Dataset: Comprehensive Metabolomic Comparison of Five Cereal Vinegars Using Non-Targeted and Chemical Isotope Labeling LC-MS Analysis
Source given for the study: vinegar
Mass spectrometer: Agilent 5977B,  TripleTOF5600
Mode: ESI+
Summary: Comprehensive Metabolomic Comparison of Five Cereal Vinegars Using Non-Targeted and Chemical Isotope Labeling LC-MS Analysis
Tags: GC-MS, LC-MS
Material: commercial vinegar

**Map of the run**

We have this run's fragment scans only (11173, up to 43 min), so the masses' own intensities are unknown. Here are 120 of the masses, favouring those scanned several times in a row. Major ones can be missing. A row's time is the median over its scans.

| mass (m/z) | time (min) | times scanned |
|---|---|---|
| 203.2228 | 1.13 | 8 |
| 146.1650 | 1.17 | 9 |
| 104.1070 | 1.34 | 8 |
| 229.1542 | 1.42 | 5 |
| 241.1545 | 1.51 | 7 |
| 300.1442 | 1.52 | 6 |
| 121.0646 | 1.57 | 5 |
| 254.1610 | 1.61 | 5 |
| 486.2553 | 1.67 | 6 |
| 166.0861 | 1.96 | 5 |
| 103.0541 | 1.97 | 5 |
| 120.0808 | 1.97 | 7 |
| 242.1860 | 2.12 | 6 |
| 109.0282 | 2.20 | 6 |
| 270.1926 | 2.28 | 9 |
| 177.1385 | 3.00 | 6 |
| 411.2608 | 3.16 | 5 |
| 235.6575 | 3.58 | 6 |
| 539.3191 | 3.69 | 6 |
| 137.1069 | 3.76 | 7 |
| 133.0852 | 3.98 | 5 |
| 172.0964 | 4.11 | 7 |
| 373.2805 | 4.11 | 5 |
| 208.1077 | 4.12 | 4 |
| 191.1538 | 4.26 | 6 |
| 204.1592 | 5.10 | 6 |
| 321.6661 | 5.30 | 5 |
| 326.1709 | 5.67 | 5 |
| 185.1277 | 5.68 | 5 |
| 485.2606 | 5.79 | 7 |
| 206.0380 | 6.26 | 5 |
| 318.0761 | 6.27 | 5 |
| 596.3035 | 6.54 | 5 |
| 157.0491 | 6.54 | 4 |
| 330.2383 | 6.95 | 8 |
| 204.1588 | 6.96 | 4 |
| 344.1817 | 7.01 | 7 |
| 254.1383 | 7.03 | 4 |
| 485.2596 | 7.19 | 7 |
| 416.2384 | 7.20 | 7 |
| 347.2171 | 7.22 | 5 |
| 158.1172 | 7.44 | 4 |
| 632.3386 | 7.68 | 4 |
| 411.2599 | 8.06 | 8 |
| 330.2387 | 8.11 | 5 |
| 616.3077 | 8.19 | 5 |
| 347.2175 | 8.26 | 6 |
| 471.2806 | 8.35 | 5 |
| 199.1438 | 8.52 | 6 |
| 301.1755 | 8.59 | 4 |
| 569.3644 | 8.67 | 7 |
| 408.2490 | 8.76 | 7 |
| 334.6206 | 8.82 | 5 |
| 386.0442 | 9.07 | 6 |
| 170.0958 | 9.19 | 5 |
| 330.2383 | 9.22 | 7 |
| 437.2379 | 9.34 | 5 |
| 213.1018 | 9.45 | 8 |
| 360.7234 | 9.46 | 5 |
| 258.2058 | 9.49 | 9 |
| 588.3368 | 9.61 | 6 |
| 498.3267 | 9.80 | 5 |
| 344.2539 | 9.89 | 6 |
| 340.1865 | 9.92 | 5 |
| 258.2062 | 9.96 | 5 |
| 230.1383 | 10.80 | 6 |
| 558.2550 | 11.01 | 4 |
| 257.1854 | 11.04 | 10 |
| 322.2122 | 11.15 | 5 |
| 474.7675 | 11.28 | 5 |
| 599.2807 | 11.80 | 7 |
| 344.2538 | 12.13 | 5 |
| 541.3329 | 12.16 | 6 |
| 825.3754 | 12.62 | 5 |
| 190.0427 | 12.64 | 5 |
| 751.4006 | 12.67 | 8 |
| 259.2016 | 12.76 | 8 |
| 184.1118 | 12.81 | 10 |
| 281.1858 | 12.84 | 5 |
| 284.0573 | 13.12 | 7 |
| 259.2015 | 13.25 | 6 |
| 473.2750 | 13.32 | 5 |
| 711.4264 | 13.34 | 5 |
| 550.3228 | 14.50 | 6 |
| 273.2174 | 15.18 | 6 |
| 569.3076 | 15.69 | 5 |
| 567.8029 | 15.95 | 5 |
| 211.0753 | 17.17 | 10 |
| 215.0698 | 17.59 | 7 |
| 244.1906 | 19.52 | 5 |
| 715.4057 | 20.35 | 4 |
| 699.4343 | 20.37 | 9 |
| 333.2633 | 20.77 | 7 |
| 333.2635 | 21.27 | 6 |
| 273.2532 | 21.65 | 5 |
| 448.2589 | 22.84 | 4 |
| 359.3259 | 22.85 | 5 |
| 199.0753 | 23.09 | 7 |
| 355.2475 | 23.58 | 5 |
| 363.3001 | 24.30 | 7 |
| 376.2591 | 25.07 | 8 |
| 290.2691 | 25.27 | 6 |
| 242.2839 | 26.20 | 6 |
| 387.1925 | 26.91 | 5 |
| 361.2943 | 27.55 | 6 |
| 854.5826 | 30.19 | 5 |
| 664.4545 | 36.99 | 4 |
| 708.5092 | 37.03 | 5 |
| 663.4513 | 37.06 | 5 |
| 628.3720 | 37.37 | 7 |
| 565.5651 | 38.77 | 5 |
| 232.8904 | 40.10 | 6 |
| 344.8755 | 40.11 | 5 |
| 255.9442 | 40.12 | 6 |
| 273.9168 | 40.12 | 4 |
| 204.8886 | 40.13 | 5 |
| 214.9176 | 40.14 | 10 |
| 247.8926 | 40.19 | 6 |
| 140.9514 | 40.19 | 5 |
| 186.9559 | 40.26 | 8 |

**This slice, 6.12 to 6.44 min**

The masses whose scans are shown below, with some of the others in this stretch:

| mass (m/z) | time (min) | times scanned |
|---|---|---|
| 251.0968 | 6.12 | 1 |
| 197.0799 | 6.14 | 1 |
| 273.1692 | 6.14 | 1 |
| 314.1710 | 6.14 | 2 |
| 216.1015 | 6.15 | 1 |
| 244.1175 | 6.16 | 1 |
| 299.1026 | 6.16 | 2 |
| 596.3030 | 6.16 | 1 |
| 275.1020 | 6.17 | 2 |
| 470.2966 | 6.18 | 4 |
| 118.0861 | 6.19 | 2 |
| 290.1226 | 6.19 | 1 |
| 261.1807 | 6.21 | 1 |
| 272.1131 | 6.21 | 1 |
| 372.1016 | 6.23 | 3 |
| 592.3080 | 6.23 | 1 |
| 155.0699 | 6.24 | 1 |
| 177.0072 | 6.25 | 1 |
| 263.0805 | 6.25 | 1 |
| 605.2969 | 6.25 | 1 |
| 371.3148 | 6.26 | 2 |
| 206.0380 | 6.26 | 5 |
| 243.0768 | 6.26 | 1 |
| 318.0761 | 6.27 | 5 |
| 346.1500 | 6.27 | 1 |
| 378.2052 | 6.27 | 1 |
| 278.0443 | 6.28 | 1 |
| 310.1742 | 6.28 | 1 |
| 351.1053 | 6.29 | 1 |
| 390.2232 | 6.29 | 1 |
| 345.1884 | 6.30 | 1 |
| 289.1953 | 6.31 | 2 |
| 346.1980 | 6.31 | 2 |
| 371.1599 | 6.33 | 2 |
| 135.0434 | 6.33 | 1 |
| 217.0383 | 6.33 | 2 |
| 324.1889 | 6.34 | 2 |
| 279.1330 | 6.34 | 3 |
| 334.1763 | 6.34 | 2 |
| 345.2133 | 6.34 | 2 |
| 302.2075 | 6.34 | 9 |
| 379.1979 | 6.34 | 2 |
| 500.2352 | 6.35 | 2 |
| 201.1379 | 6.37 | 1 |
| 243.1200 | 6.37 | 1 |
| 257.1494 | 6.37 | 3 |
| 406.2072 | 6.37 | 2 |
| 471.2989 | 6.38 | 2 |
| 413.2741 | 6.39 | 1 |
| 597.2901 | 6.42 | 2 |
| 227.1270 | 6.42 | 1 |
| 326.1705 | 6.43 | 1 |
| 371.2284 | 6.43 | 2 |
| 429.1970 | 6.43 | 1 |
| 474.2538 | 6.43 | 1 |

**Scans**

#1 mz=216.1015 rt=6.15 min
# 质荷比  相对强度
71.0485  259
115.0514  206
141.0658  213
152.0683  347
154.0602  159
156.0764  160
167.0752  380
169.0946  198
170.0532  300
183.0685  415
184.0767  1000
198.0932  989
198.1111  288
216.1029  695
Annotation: Losses from the precursor: CH4O to 184.0767.

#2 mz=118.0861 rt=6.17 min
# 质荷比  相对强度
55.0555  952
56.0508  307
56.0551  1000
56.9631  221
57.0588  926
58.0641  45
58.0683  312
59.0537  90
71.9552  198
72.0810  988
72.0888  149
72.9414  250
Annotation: The ion is C5H12NO2+.

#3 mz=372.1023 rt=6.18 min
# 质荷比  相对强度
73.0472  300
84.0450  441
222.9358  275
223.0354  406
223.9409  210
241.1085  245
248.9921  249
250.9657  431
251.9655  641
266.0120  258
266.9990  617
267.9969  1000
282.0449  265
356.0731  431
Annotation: Fragments with one fitting formula: 84.0450 C4H6NO+.

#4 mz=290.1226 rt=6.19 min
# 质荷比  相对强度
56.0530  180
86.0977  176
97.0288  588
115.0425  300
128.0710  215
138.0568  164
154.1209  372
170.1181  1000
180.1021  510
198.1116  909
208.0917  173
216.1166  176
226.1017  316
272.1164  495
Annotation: Ion C12H20NO7+, likely [M+H]+ of C12H19NO7; structure open. Class: Carboxylic acids and derivatives.

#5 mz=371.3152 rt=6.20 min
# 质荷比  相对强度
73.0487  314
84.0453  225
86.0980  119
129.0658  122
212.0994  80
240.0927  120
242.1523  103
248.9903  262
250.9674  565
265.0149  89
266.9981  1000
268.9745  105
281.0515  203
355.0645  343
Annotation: Likely siloxane background ion.

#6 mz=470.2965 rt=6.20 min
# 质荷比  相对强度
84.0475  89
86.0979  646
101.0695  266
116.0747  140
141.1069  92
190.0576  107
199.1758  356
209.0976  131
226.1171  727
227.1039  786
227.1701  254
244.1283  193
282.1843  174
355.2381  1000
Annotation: Ion C22H40N5O6+, likely [M+H]+ of C22H39N5O6; structure open.

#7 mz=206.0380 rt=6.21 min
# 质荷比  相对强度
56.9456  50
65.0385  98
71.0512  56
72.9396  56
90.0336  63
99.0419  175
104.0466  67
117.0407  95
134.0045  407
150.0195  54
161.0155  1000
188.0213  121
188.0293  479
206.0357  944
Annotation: Losses from the precursor: H2O to 188.0293. Fragments with one fitting formula: 90.0336 C6H4N+, 65.0385 C5H5+.

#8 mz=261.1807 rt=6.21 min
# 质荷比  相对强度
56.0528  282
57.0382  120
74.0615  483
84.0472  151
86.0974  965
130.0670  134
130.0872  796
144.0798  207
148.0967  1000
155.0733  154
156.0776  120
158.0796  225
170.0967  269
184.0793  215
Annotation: Ion C12H25N2O4+, likely [M+H]+ of C12H24N2O4; structure open.

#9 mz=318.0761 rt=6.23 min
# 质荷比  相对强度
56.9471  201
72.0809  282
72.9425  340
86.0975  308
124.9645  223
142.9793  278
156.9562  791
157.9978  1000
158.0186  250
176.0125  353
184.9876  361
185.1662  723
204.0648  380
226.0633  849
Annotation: Fragments with one fitting formula: 86.0975 C5H12N+, 72.0809 C4H10N+.

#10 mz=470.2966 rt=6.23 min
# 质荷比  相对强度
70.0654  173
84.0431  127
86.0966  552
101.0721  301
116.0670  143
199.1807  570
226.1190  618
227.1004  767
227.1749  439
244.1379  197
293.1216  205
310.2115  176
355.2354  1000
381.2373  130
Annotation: Ion C22H40N5O6+, likely [M+H]+ of C22H39N5O6; structure open.

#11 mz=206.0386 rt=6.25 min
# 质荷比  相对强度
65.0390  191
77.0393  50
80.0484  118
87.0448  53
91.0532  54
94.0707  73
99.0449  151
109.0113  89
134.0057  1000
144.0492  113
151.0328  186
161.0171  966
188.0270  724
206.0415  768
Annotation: Tentatively [1,2,4]triazolo[3,4-b][1,3]benzothiazol-8-ylmethanol, OCc1cccc2sc3nncn3c12 (C9H7N3OS, [M+H]+).
Candidates for C9H7N3OS [M+H]+, with the chance of each: [1,2,4]triazolo[3,4-b][1,3]benzothiazol-8-ylmethanol, OCc1cccc2sc3nncn3c12 (53%); something else (47%)

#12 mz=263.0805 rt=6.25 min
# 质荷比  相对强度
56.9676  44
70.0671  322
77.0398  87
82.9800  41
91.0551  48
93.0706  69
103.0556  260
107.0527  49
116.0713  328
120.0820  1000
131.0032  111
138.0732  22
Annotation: Fragments with one fitting formula: 120.0820 C8H10N+, 116.0713 C5H10NO2+, 93.0706 C7H9+, 77.0398 C6H5+.

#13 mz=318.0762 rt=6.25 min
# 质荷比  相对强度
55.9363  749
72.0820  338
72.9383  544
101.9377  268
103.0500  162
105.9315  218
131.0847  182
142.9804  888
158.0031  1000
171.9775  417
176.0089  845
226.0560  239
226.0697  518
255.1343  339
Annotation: Fragments with one fitting formula: 103.0500 C3H7N2O2+, 72.0820 C4H10N+.

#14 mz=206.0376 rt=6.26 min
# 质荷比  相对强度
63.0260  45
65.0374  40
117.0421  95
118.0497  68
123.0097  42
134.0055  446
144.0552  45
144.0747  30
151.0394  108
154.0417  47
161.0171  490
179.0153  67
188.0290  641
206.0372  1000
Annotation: Tentatively [1,2,4]triazolo[3,4-b][1,3]benzothiazol-8-ylmethanol, OCc1cccc2sc3nncn3c12 (C9H7N3OS, [M+H]+).
Candidates for C9H7N3OS [M+H]+, with the chance of each: [1,2,4]triazolo[3,4-b][1,3]benzothiazol-8-ylmethanol, OCc1cccc2sc3nncn3c12 (53%); something else (47%)

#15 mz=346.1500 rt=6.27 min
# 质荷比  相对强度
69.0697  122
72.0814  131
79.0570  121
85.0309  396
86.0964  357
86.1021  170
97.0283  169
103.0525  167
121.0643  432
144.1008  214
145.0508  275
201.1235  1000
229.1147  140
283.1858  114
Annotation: Fragments with one fitting formula: 86.0964 C5H12N+, 72.0814 C4H10N+, 69.0697 C5H9+.

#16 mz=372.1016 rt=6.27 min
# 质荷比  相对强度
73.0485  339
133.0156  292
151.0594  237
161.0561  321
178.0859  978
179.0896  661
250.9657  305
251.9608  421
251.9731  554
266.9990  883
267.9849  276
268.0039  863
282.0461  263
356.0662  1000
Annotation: No annotation.

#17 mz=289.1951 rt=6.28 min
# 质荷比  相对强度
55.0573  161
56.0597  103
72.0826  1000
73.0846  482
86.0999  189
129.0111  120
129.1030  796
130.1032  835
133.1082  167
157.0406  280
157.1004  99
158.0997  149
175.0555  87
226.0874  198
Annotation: The ion is C13H26N3O4+. The selected precursor is its M+1 isotope peak.

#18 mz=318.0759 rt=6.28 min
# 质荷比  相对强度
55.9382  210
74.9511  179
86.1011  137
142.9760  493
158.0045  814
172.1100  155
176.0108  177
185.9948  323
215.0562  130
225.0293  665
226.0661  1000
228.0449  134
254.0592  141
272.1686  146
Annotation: Tentative composition C16H13FNO5+.

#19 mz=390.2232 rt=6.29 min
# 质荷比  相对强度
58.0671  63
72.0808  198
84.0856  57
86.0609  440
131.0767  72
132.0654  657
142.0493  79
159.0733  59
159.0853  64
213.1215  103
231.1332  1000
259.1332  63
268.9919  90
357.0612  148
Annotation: Ion C17H32N3O7+, likely [M+H]+ of C17H31N3O7; structure open.

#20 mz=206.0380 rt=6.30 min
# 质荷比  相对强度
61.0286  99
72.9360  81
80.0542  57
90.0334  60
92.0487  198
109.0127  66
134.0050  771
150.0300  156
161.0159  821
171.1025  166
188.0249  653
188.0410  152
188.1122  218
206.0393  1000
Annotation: Fragments with one fitting formula: 90.0334 C6H4N+.

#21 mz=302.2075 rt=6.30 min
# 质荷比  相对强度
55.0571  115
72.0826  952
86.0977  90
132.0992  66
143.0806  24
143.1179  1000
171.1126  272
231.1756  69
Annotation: Tentative composition C14H28N3O4+. This spectrum alone may not be enough to confirm it.

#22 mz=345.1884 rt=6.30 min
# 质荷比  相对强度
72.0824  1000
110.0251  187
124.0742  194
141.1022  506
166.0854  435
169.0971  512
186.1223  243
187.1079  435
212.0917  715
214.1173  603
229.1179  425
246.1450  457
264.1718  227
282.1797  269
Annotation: Unknown.

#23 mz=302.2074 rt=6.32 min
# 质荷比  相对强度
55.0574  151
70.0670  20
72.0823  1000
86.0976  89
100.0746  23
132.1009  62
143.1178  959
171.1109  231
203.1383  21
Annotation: Tentative composition C14H28N3O4+. This spectrum alone may not be enough to confirm it.

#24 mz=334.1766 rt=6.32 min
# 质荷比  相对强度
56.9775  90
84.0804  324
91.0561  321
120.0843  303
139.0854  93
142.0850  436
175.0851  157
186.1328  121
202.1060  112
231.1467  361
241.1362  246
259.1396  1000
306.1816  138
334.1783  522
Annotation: Losses from the precursor: CO to 306.1816. Fragments with one fitting formula: 84.0804 C5H10N+.

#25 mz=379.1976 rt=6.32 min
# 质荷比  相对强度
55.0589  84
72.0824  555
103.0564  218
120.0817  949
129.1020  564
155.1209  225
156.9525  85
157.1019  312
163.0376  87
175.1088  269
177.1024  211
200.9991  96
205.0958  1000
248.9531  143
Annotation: Ion C18H27N4O5+, likely [M+H]+ of C18H26N4O5; structure open.
Candidates for C18H26N4O5 [M+H]+, with the chance of each: CC(C)C(NC(=O)CNC(=O)C(N)Cc1ccccc1)C(=O)NCC(=O)O (in silico) (16%); something else (84%)

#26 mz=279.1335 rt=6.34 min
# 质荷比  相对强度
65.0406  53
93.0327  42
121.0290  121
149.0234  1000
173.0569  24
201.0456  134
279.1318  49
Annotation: Tentative composition C14H19N2O4+.

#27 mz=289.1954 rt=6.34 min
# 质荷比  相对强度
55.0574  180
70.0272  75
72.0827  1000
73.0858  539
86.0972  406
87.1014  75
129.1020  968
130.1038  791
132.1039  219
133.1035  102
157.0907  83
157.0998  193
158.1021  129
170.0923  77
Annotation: Tentative composition C13H26N3O4+. The selected precursor is its M+1 isotope peak.

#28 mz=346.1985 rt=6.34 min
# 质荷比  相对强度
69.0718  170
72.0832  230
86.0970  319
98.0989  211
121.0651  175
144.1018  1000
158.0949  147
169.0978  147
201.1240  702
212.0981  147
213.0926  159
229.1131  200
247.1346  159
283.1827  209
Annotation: Fragments with one fitting formula: 86.0970 C5H12N+.

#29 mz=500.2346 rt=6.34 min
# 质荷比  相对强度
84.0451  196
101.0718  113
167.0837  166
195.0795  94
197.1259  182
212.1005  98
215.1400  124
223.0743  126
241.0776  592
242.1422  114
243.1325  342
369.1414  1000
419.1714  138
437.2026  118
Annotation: Fragments with one fitting formula: 101.0718 C4H9N2O+, 84.0451 C4H6NO+.

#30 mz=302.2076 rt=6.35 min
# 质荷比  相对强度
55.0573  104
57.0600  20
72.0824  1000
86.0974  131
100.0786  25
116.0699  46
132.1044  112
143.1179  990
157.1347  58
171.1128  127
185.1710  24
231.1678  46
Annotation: Tentative composition C14H28N3O4+. This spectrum alone may not be enough to confirm it.

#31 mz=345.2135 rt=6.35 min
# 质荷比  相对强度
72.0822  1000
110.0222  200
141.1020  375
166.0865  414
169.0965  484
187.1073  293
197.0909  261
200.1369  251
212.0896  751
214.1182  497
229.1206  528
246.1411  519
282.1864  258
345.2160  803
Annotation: The ion is C15H29N4O5+. Class: Polypeptides.

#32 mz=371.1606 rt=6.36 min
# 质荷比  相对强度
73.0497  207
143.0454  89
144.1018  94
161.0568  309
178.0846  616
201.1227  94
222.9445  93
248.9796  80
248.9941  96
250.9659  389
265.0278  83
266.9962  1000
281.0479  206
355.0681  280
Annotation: Unknown.

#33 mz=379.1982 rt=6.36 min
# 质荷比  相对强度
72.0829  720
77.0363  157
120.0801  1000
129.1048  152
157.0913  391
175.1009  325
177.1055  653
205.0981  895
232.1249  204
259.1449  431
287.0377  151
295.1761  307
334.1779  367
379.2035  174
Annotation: Ion C18H27N4O5+, likely [M+H]+ of C18H26N4O5; structure open. A better scan would help confirm this.
Candidates for C18H26N4O5 [M+H]+, with the chance of each: CC(C)C(NC(=O)CNC(=O)C(N)Cc1ccccc1)C(=O)NCC(=O)O (in silico) (14%); something else (86%)

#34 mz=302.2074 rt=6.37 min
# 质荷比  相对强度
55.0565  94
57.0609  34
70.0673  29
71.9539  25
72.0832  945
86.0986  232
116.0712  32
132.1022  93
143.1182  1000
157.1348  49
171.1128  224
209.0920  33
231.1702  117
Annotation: Tentative composition C14H28N3O4+. This spectrum alone may not be enough to confirm it.

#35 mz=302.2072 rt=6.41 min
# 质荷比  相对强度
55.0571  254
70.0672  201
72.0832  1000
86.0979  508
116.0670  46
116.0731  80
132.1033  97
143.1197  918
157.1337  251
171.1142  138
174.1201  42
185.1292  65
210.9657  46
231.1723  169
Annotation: Tentative composition C14H28N3O4+. This spectrum alone may not be enough to confirm it. Some main peaks are unassigned, so the spectrum may be mixed.

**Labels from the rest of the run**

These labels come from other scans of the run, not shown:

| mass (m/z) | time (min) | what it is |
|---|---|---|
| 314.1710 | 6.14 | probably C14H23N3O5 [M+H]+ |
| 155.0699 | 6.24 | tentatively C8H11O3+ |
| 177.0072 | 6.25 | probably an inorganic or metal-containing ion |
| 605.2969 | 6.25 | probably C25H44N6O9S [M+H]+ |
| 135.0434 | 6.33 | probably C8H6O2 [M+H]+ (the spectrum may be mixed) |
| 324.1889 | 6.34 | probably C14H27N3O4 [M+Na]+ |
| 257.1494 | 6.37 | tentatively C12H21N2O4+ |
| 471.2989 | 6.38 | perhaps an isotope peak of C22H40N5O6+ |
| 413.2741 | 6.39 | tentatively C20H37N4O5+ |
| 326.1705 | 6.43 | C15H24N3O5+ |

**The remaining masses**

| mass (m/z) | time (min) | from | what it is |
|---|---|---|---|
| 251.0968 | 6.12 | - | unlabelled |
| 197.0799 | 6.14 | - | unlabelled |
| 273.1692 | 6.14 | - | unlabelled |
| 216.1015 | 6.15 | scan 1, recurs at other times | unlabelled (perhaps background, or a peak's tail) |
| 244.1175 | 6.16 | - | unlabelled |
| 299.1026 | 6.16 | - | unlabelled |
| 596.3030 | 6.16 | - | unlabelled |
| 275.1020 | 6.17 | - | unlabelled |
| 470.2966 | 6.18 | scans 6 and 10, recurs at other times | probably C22H39N5O6 [M+H]+ (perhaps background, or a peak's tail) |
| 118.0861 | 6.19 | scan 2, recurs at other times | probably C5H12NO2+ (perhaps background, or a peak's tail) |
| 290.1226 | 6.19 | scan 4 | probably C12H19NO7 [M+H]+ |
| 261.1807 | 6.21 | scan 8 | probably C12H24N2O4 [M+H]+ |
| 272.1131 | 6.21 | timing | probably [M+H-H2O]+ of the molecule that gives 290.1226 (C12H19NO7) |
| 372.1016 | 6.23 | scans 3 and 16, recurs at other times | unlabelled (perhaps background, or a peak's tail) |
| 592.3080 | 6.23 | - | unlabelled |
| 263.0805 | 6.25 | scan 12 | unlabelled |
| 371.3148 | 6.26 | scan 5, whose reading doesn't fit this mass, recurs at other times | unlabelled (perhaps background, or a peak's tail) |
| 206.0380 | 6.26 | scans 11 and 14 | tentatively [1,2,4]triazolo[3,4-b][1,3]benzothiazol-8-ylmethanol, C9H7N3OS [M+H]+ |
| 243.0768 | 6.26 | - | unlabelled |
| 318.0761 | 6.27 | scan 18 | tentatively C16H13FNO5+ |
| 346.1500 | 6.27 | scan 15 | unlabelled |
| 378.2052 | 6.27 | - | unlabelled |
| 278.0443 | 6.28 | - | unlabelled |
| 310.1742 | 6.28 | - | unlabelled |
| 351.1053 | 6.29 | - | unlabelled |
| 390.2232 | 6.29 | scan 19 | probably C17H31N3O7 [M+H]+ |
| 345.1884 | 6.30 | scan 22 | unlabelled |
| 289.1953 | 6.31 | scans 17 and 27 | perhaps an isotope peak of C13H26N3O4+ |
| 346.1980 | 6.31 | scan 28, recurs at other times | unlabelled (perhaps background, or a peak's tail) |
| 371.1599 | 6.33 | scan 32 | unlabelled |
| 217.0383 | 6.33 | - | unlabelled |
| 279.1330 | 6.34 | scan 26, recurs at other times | tentatively C14H19N2O4+ (perhaps background, or a peak's tail) |
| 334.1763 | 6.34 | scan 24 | unlabelled |
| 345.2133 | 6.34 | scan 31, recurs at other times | C15H29N4O5+ (perhaps background, or a peak's tail) |
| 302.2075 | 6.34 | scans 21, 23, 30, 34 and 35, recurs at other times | tentatively C14H28N3O4+ (perhaps background, or a peak's tail) |
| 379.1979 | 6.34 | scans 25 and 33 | probably C18H26N4O5 [M+H]+ |
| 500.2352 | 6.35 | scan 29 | unlabelled |
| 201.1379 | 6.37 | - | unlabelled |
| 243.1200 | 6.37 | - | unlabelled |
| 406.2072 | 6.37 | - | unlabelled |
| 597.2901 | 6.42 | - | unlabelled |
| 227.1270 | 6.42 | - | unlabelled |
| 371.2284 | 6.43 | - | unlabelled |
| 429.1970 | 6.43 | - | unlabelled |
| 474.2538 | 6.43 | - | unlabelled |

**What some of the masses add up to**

- At 6.19 min, 2 masses probably come from one molecule, C12H19NO7: 290.1226 [M+H]+ and 272.1131 [M+H-H2O]+.